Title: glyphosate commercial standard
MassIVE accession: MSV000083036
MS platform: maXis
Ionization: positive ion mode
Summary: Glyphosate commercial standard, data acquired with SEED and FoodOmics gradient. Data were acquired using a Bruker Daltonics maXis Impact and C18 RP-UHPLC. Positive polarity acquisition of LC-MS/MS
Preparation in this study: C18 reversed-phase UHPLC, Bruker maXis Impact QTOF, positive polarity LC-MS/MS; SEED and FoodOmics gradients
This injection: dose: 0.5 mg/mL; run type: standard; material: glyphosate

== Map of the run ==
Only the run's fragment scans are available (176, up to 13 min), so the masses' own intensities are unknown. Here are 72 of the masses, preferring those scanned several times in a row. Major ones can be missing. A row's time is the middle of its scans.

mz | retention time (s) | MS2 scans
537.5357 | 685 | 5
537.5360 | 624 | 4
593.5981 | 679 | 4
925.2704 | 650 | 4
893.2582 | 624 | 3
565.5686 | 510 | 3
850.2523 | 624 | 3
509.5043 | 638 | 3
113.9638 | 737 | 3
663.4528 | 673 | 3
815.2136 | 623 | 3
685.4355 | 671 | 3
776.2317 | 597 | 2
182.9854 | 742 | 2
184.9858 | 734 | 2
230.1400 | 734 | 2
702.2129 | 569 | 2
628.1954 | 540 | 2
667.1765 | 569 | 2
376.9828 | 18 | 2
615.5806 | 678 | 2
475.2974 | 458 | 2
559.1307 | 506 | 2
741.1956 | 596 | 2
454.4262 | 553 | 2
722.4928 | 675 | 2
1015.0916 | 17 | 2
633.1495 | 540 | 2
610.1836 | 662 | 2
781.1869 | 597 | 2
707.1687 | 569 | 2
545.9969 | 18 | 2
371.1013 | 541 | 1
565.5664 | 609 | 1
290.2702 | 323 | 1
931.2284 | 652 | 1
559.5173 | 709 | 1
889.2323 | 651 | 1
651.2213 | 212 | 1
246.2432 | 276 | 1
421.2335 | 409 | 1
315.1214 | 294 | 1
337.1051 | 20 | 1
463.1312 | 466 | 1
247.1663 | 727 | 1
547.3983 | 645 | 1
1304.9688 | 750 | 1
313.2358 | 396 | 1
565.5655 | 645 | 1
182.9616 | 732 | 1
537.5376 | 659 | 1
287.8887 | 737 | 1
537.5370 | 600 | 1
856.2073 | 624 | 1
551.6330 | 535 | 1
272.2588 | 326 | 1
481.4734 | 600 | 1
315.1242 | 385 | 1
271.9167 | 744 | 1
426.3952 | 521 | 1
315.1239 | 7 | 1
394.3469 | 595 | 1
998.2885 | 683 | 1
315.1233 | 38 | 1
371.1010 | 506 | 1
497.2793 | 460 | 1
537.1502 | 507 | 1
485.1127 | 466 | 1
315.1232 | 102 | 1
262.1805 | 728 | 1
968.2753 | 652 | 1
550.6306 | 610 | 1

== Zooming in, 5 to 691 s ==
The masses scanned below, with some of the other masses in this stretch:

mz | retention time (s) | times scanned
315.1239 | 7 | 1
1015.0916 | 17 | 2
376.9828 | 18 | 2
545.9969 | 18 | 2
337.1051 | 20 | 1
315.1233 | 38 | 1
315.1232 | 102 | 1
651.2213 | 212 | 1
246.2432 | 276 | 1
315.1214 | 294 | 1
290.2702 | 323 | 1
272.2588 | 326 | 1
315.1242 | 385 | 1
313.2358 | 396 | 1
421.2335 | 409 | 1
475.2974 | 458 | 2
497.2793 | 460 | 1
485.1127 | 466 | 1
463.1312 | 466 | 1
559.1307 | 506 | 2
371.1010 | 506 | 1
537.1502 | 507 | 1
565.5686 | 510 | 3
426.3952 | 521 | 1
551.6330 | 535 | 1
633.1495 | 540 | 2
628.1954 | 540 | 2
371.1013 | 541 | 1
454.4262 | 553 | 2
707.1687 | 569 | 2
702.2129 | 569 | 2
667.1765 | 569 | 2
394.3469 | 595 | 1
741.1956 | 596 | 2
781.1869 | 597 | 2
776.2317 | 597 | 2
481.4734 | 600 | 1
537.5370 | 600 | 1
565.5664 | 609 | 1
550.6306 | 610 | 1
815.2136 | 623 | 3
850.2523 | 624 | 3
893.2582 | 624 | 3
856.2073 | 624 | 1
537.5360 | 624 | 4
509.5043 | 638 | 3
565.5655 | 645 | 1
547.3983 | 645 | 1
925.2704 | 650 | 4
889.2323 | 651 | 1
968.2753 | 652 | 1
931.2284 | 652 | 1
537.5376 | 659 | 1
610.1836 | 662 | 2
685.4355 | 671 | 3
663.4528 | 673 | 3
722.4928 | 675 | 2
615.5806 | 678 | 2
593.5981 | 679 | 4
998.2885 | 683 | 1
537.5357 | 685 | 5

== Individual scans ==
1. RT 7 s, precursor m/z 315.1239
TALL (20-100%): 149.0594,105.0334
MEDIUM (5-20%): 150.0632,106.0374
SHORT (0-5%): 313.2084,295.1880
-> Likely Diethylene glycol dibenzoate, O=C(OCCOCCOC(=O)c1ccccc1)c1ccccc1 or a close isomer (C18H18O5, [M+H]+).
Peak formulas, by exact mass: 105.0334 = C7H5O+ | 149.0594 = C9H9O2+
Chance of each structure for C18H18O5 [M+H]+: 42% Diethylene glycol dibenzoate, O=C(OCCOCCOC(=O)c1ccccc1)c1ccccc1 | 58% other

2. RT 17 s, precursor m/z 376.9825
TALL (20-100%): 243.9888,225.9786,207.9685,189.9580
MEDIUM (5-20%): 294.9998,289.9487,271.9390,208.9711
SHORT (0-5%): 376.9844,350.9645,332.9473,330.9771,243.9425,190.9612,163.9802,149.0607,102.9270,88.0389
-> Reads as inorganic or metal-containing ion.

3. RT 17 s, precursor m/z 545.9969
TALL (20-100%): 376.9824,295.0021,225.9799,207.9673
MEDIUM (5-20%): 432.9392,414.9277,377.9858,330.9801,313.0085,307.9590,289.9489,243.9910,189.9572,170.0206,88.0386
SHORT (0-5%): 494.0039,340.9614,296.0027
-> Reads as inorganic or metal-containing ion.

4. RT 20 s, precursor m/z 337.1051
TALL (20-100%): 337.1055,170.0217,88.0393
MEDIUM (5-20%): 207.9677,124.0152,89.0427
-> Low-mass fragments fit 88.0393 C3H6NO2+. Formula candidates: C12H21N2O7S+ 0.08. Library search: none.

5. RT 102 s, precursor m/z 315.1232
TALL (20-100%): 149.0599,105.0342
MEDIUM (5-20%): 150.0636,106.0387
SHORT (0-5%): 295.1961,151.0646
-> Likely Diethylene glycol dibenzoate, O=C(OCCOCCOC(=O)c1ccccc1)c1ccccc1 or a close isomer (C18H18O5, [M+H]+).
Peak formulas, by exact mass: 105.0342 = C7H5O+ | 149.0599 = C9H9O2+
Chance of each structure for C18H18O5 [M+H]+: 42% Diethylene glycol dibenzoate, O=C(OCCOCCOC(=O)c1ccccc1)c1ccccc1 | 58% other

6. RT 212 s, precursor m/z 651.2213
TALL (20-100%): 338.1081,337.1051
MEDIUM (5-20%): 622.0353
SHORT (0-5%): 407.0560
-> Tentative composition C36H36NaO10+.
Peak formulas, by exact mass: 337.1051 = C18H18NaO5+

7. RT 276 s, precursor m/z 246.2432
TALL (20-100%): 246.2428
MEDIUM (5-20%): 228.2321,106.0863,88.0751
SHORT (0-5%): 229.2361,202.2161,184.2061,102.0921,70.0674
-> Ion formula C14H32NO2+; adduct and structure open. Likely class: Fatty Acyls.
Peak formulas, by exact mass: 184.2061 = C12H26N+ loss of C2H6O2 | 202.2161 = C12H28NO+ loss of C2H4O | 228.2321 = C14H30NO+ loss of H2O | 246.2428 = C14H32NO2+ (precursor)

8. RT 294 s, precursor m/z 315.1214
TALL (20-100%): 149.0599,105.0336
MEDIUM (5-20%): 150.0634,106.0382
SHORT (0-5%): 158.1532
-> Likely Diethylene glycol dibenzoate, O=C(OCCOCCOC(=O)c1ccccc1)c1ccccc1 or a close isomer (C18H18O5, [M+H]+).
Peak formulas, by exact mass: 105.0336 = C7H5O+ | 149.0599 = C9H9O2+
Chance of each structure for C18H18O5 [M+H]+: 42% Diethylene glycol dibenzoate, O=C(OCCOCCOC(=O)c1ccccc1)c1ccccc1 | 58% other

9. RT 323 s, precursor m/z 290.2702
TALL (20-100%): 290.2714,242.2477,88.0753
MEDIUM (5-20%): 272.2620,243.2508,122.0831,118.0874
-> Likely formula C16H35NO3 ([M+H]+, ion C16H36NO3+). Likely class: Organonitrogen compounds.
Peak formulas, by exact mass: 88.0753 = C4H10NO+ | 242.2477 = C15H32NO+ loss of CH4O2 | 290.2714 = C16H36NO3+ (precursor)
Chance of each structure for C16H35NO3 [M+H]+: 46% N,N-bis(2-hydroxyethyl)dodecan-1-amine oxide, CCCCCCCCCCCC[N+]([O-])(CCO)CCO | 54% other

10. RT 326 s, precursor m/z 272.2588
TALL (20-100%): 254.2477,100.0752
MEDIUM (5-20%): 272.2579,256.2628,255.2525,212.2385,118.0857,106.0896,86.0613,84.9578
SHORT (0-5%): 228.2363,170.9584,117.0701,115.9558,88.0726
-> Likely formula C16H33NO2 ([M+H]+, ion C16H34NO2+).
Peak formulas, by exact mass: 100.0752 = C5H10NO+ | 118.0857 = C5H12NO2+ | 212.2385 = C14H30N+ loss of C2H4O2 | 254.2477 = C16H32NO+ loss of H2O | 272.2579 = C16H34NO2+ (precursor)
Chance of each structure for C16H33NO2 [M+H]+: 11% CCCCCCCCCCCCN1CCOC(O)C1 (in silico) | 89% other

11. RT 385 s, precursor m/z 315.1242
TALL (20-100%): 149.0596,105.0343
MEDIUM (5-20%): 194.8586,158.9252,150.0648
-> Likely Diethylene glycol dibenzoate, O=C(OCCOCCOC(=O)c1ccccc1)c1ccccc1 or a close isomer (C18H18O5, [M+H]+).
Peak formulas, by exact mass: 105.0343 = C7H5O+ | 149.0596 = C9H9O2+
Chance of each structure for C18H18O5 [M+H]+: 42% Diethylene glycol dibenzoate, O=C(OCCOCCOC(=O)c1ccccc1)c1ccccc1 | 58% other

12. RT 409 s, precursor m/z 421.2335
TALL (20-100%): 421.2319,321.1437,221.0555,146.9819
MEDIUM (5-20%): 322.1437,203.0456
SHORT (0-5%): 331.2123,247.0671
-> Likely formula C18H39O7P ([M+Na]+, ion C18H39NaO7P+). Likely class: Organic phosphoric acids and derivatives.
Peak formulas, by exact mass: 146.9819 = C2H5NaO4P+ | 221.0555 = C6H15NaO5P+ | 321.1437 = C12H27NaO6P+ | 421.2319 = C18H39NaO7P+ (precursor)
Chance of each structure for C18H39O7P [M+Na]+: 17% Tri(butoxyethyl)phosphate, CCCCOCCOP(=O)(OCCOCCCC)OCCOCCCC | 83% other

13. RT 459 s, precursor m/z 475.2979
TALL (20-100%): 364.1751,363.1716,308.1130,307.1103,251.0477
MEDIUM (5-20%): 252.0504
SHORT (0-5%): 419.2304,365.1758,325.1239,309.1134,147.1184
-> Likely formula C28H43O4P ([M+H]+, ion C28H44O4P+). Likely class: Organic phosphoric acids and derivatives.
Peak formulas, by exact mass: 251.0477 = C12H12O4P+ | 307.1103 = C16H20O4P+ | 363.1716 = C20H28O4P+

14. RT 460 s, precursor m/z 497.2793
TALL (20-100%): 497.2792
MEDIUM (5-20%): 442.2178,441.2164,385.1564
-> Appears at about the same time as scan 13, and the two masses fit one molecule, C28H43O4P, as [M+H]+ there and [M+Na]+ here. The ion is then C28H43NaO4P+.
Peak formulas, by exact mass: 441.2164 = C24H35NaO4P+ loss of C4H8 | 497.2792 = C28H43NaO4P+ (precursor)

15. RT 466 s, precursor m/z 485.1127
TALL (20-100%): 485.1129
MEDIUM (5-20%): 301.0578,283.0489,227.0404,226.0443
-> Ion formula C23H21F3N2NaO3S+; adduct and structure open. This ion alone may not settle the call.

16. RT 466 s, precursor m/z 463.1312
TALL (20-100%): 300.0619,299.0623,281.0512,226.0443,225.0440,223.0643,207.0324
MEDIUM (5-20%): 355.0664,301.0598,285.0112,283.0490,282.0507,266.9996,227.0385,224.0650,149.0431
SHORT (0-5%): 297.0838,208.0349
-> Formula: undetermined. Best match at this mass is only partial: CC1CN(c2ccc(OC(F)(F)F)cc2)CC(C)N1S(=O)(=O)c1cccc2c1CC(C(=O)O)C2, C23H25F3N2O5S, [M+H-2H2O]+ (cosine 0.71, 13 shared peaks).

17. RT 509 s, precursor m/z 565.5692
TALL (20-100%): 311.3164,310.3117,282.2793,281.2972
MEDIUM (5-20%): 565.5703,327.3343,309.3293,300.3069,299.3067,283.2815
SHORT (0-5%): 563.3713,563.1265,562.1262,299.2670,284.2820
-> Tentative composition C36H73N2O2+. The call may need more than this one scan.
Peak formulas, by exact mass: 282.2793 = C18H36NO+ | 299.3067 = C18H39N2O+ | 310.3117 = C20H40NO+ | 565.5703 = C36H73N2O2+ (precursor)
Chance of each structure for C36H72N2O2 [M+H]+: 11% N-[2-(hexadecanoylamino)ethyl]octadecanamide, CCCCCCCCCCCCCCCCCC(=O)NCCNC(=O)CCCCCCCCCCCCCCC | 5% CCCCCCCCCCCCCCCC(=O)NCCN(CC)C(=O)CCCCCCCCCCCCCCC (in silico) | 84% other

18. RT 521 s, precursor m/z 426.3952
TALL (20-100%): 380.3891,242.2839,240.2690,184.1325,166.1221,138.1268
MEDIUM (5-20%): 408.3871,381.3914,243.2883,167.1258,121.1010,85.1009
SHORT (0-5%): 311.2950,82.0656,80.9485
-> Likely formula C26H51NO3 ([M+H]+, ion C26H52NO3+). Likely class: Fatty Acyls.
Peak formulas, by exact mass: 82.0656 = C5H8N+ | 85.1009 = C6H13+ | 121.1010 = C9H13+ | 166.1221 = C10H16NO+ | 184.1325 = C10H18NO2+ | 240.2690 = C16H34N+ | 242.2839 = C16H36N+ | 311.2950 = C20H39O2+ | 380.3891 = C25H50NO+ loss of CH2O2
Chance of each structure for C26H51NO3 [M+H]+: 18% CCCCCCCCCCCCCCCCNC(=O)CCCCCCCCC(=O)O (in silico) | 82% other

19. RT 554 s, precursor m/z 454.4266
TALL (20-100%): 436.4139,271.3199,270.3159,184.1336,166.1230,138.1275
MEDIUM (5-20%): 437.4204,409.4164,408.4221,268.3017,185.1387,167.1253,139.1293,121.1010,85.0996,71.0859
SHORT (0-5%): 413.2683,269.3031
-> Tentatively 10-(octadecylamino)-10-oxodecanoic acid, CCCCCCCCCCCCCCCCCCNC(=O)CCCCCCCCC(=O)O or a related isomer (C28H55NO3, [M+H]+). Likely class: Fatty Acyls.
Peak formulas, by exact mass: 71.0859 = C5H11+ | 121.1010 = C9H13+ | 138.1275 = C9H16N+ | 166.1230 = C10H16NO+ | 184.1336 = C10H18NO2+ | 270.3159 = C18H40N+ | 408.4221 = C27H54NO+ loss of CH2O2 | 436.4139 = C28H54NO2+ loss of H2O

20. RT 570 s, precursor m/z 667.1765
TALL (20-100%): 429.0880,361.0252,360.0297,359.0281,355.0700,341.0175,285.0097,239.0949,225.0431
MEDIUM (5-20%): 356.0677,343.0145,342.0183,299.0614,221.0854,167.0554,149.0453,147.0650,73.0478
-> Reads as siloxane background ion.

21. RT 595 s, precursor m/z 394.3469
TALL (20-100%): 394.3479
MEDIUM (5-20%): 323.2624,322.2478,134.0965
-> Likely DODPA, CC(C)(C)CC(C)(C)c1ccc(Nc2ccc(C(C)(C)CC(C)(C)C)cc2)cc1 (C28H43N, [M+H]+). Likely class: Benzene and substituted derivatives.
Peak formulas, by exact mass: 134.0965 = C9H12N+ | 323.2624 = C23H33N+• | 394.3479 = C28H44N+ (precursor)
Chance of each structure for C28H43N [M+H]+: 70% DODPA, CC(C)(C)CC(C)(C)c1ccc(Nc2ccc(C(C)(C)CC(C)(C)C)cc2)cc1 | 12% CCCCCC(C)(C)c1ccc(Nc2ccc(C(C)(C)CCCCC)cc2)cc1 | 4% CCC(C)(C)C(C)(C)c1ccc(Nc2ccc(C(C)(C)C(C)(C)CC)cc2)cc1 | 14% other

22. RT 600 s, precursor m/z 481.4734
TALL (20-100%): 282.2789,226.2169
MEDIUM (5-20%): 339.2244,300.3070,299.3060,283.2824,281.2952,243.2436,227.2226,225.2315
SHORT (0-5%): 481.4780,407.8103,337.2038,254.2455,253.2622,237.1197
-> Likely formula C30H60N2O2 ([M+H]+, ion C30H61N2O2+).
Peak formulas, by exact mass: 226.2169 = C14H28NO+ | 243.2436 = C14H31N2O+ | 281.2952 = C18H37N2+ | 282.2789 = C18H36NO+ | 299.3060 = C18H39N2O+ | 481.4780 = C30H61N2O2+ (precursor)
Chance of each structure for C30H60N2O2 [M+H]+: 18% CCCCCCCCCCCCCCCC(=O)NCCNC(=O)CCCCCCCCCCC (in silico) | 82% other

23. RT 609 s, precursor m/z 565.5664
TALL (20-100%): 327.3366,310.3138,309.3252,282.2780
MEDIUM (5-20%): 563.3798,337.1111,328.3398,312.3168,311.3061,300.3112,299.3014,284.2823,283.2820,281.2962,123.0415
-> Tentative composition C36H73N2O2+. The call may need more than this one scan.

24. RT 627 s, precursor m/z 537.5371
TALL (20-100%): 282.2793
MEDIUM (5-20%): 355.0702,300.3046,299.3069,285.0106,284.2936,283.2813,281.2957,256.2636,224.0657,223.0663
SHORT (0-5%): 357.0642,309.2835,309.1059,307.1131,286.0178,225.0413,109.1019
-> Likely formula C34H68N2O2 ([M+H]+, ion C34H69N2O2+). Likely class: Fatty Acyls.
Peak formulas, by exact mass: 109.1019 = C8H13+ | 256.2636 = C16H34NO+ | 281.2957 = C18H37N2+ | 282.2793 = C18H36NO+ | 299.3069 = C18H39N2O+
Chance of each structure for C34H68N2O2 [M+H]+: 52% N-[2-(hexadecanoylamino)ethyl]hexadecanamide, CCCCCCCCCCCCCCCC(=O)NCCNC(=O)CCCCCCCCCCCCCCC | 48% other

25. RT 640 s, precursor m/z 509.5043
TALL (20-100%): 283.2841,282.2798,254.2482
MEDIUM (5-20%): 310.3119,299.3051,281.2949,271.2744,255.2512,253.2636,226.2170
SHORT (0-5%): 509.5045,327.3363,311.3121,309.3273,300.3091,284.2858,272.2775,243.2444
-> Tentatively N-[2-(tetradecanoylamino)ethyl]hexadecanamide, CCCCCCCCCCCCCCCC(=O)NCCNC(=O)CCCCCCCCCCCCC or a related isomer (C32H64N2O2, [M+H]+). Likely class: Fatty Acyls.
Peak formulas, by exact mass: 226.2170 = C14H28NO+ | 253.2636 = C16H33N2+ | 254.2482 = C16H32NO+ | 271.2744 = C16H35N2O+ | 281.2949 = C18H37N2+ | 282.2798 = C18H36NO+ | 299.3051 = C18H39N2O+ | 310.3119 = C20H40NO+ | 509.5045 = C32H65N2O2+ (precursor)

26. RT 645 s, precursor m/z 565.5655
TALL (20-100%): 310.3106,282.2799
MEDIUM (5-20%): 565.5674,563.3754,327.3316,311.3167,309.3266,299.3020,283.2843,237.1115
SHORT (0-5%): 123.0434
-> Tentatively N-[2-(hexadecanoylamino)ethyl]octadecanamide, CCCCCCCCCCCCCCCCCC(=O)NCCNC(=O)CCCCCCCCCCCCCCC or a related isomer (C36H72N2O2, [M+H]+). Likely class: Fatty Acyls.
Peak formulas, by exact mass: 123.0434 = C7H7O2+ | 282.2799 = C18H36NO+ | 309.3266 = C20H41N2+ | 310.3106 = C20H40NO+ | 565.5674 = C36H73N2O2+ (precursor)
Chance of each structure for C36H72N2O2 [M+H]+: 42% N-[2-(hexadecanoylamino)ethyl]octadecanamide, CCCCCCCCCCCCCCCCCC(=O)NCCNC(=O)CCCCCCCCCCCCCCC | 58% other

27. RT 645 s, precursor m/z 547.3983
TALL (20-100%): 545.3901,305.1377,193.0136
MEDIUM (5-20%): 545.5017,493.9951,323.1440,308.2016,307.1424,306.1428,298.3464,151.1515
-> Likely formula C33H54O6 ([M+H]+, ion C33H55O6+). Likely class: Benzene and substituted derivatives. A better scan would help confirm this.
Peak formulas, by exact mass: 193.0136 = C9H5O5+ | 305.1377 = C17H21O5+
Chance of each structure for C33H54O6 [M+H]+: 22% Tris(2-ethylhexyl)trimellitate, CCCCC(CC)COC(=O)c1ccc(C(=O)OCC(CC)CCCC)c(C(=O)OCC(CC)CCCC)c1 | 16% trioctyl benzene-1,2,4-tricarboxylate, CCCCCCCCOC(=O)c1ccc(C(=O)OCCCCCCCC)c(C(=O)OCCCCCCCC)c1 | 4% tris(6-methylheptyl) benzene-1,2,4-tricarboxylate, CC(C)CCCCCOC(=O)c1ccc(C(=O)OCCCCCC(C)C)c(C(=O)OCCCCCC(C)C)c1 | 3% trioctan-2-yl benzene-1,2,4-tricarboxylate, CCCCCCC(C)OC(=O)c1ccc(C(=O)OC(C)CCCCCC)c(C(=O)OC(C)CCCCCC)c1 | 55% other

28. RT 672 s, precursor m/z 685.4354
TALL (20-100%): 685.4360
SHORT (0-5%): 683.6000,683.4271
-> Ion formula C42H63NaO4P+; adduct and structure open. This ion alone may not settle the call.

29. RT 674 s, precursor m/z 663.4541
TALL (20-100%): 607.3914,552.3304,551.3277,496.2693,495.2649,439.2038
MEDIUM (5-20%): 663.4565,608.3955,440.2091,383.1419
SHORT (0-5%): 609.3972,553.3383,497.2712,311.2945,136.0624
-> Neutral formula C42H63O4P ([M+H]+); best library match Tris(2,4-di-tert-butylphenyl)phosphate, SMILES CC(C)(C)c1ccc(OP(=O)(Oc2ccc(C(C)(C)C)cc2C(C)(C)C)Oc2ccc(C(C)(C)C)cc2C(C)(C)C)c(C(C)(C)C)c1. A positional isomer or stereoisomer could give the same spectrum. (Organic acids and derivatives / Organic phosphoric acids and derivatives).
Peak formulas, by exact mass: 383.1419 = C22H24O4P+ | 439.2038 = C26H32O4P+ | 495.2649 = C30H40O4P+ | 551.3277 = C34H48O4P+ | 607.3914 = C38H56O4P+ loss of C4H8 | 663.4565 = C42H64O4P+ (precursor)

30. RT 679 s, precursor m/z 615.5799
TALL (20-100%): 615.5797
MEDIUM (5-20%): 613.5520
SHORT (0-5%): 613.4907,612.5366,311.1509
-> Ion formula C38H76N2NaO2+; adduct and structure open. This ion alone may not settle the call.

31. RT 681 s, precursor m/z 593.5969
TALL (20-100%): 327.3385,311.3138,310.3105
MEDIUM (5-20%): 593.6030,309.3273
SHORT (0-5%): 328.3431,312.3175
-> Likely CCCCCCCCCCCCCCCCCC(=O)NCCNC(=O)CCCCCCCCCCCCCCCCC or a close isomer (C38H76N2O2, [M+H]+). Likely class: Fatty Acyls.
Peak formulas, by exact mass: 309.3273 = C20H41N2+ | 310.3105 = C20H40NO+ | 327.3385 = C20H43N2O+ | 593.6030 = C38H77N2O2+ (precursor)

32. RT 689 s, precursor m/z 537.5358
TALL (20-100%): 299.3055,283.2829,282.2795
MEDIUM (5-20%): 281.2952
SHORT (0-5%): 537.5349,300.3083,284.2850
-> Likely formula C34H68N2O2 ([M+H]+, ion C34H69N2O2+). Likely class: Fatty Acyls.
Peak formulas, by exact mass: 281.2952 = C18H37N2+ | 282.2795 = C18H36NO+ | 299.3055 = C18H39N2O+ | 537.5349 = C34H69N2O2+ (precursor)
Chance of each structure for C34H68N2O2 [M+H]+: 59% N-[2-(hexadecanoylamino)ethyl]hexadecanamide, CCCCCCCCCCCCCCCC(=O)NCCNC(=O)CCCCCCCCCCCCCCC | 41% other

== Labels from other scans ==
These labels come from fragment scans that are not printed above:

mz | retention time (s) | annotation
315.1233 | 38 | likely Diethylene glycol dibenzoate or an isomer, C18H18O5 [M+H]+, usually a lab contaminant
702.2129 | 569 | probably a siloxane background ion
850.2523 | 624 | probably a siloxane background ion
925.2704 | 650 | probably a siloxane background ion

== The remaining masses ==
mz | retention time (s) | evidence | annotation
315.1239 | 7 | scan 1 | likely Diethylene glycol dibenzoate or an isomer, C18H18O5 [M+H]+, usually a lab contaminant
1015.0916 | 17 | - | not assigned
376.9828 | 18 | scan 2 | probably an inorganic or metal-containing ion
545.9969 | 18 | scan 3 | probably an inorganic or metal-containing ion
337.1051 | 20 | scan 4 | not assigned
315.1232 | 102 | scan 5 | likely Diethylene glycol dibenzoate or an isomer, C18H18O5 [M+H]+, usually a lab contaminant
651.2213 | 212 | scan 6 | tentatively C36H36NaO10+
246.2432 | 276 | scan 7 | C14H32NO2+
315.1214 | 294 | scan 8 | likely Diethylene glycol dibenzoate or an isomer, C18H18O5 [M+H]+, usually a lab contaminant
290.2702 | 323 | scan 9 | probably C16H35NO3 [M+H]+
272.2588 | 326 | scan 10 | probably C16H33NO2 [M+H]+
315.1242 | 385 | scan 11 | likely Diethylene glycol dibenzoate or an isomer, C18H18O5 [M+H]+, usually a lab contaminant
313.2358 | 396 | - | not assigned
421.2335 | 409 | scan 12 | probably C18H39O7P [M+Na]+
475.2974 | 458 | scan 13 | probably C28H43O4P [M+H]+
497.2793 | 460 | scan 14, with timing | probably [M+Na]+ of the molecule that gives 475.2974 (C28H43O4P)
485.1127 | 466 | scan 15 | probably C23H21F3N2NaO3S+
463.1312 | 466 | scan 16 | not assigned
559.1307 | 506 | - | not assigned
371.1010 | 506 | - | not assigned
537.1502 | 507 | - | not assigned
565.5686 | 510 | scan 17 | tentatively C36H73N2O2+
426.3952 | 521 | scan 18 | probably C26H51NO3 [M+H]+
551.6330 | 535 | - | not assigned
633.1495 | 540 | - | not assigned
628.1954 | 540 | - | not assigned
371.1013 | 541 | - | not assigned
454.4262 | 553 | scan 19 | tentatively 10-(octadecylamino)-10-oxodecanoic acid or an isomer, C28H55NO3 [M+H]+, usually a lab contaminant
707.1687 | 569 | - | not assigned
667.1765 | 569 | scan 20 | probably a siloxane background ion
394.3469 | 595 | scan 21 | likely DODPA, C28H43N [M+H]+, usually a lab contaminant
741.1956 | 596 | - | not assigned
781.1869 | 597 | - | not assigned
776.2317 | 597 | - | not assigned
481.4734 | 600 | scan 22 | probably C30H60N2O2 [M+H]+
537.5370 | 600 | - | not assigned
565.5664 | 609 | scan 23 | tentatively C36H73N2O2+
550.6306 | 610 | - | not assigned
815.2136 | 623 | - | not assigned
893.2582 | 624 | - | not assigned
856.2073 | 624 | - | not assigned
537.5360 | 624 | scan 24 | probably C34H68N2O2 [M+H]+
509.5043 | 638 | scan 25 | tentatively N-[2-(tetradecanoylamino)ethyl]hexadecanamide or an isomer, C32H64N2O2 [M+H]+, usually a lab contaminant
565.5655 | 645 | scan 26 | tentatively N-[2-(hexadecanoylamino)ethyl]octadecanamide or an isomer, C36H72N2O2 [M+H]+, usually a lab contaminant
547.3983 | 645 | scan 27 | probably C33H54O6 [M+H]+
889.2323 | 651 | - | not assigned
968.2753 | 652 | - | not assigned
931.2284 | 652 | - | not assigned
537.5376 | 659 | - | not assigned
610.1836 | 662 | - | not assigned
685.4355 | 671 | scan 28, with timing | probably [M+Na]+ of the molecule that gives 663.4528 (putatively Tris(2,4-di-tert-butylphenyl)phosphate), usually a lab contaminant
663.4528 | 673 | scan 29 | putatively Tris(2,4-di-tert-butylphenyl)phosphate, C42H63O4P [M+H]+, usually a lab contaminant
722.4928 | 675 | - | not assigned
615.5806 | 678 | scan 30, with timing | probably [M+Na]+ of the molecule that gives 593.5981 (C38H76N2O2), usually a lab contaminant
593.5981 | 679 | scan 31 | likely CCCCCCCCCCCCCCCCCC(=O)NCCNC(=O)CCCCCCCCCCCCCCCCC or an isomer, C38H76N2O2 [M+H]+, usually a lab contaminant
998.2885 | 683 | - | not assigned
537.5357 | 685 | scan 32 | probably C34H68N2O2 [M+H]+

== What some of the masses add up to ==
- At 458 s, 2 masses probably come from one molecule, C28H43O4P: 475.2974 [M+H]+ and 497.2793 [M+Na]+.
- At 673 s, 2 masses probably come from one molecule, putatively Tris(2,4-di-tert-butylphenyl)phosphate (C42H63O4P), usually a lab contaminant: 663.4528 [M+H]+ and 685.4355 [M+Na]+.
- At 679 s, 2 masses probably come from one molecule, likely CCCCCCCCCCCCCCCCCC(=O)NCCNC(=O)CCCCCCCCCCCCCCCCC or an isomer (C38H76N2O2), usually a lab contaminant: 593.5981 [M+H]+ and 615.5806 [M+Na]+.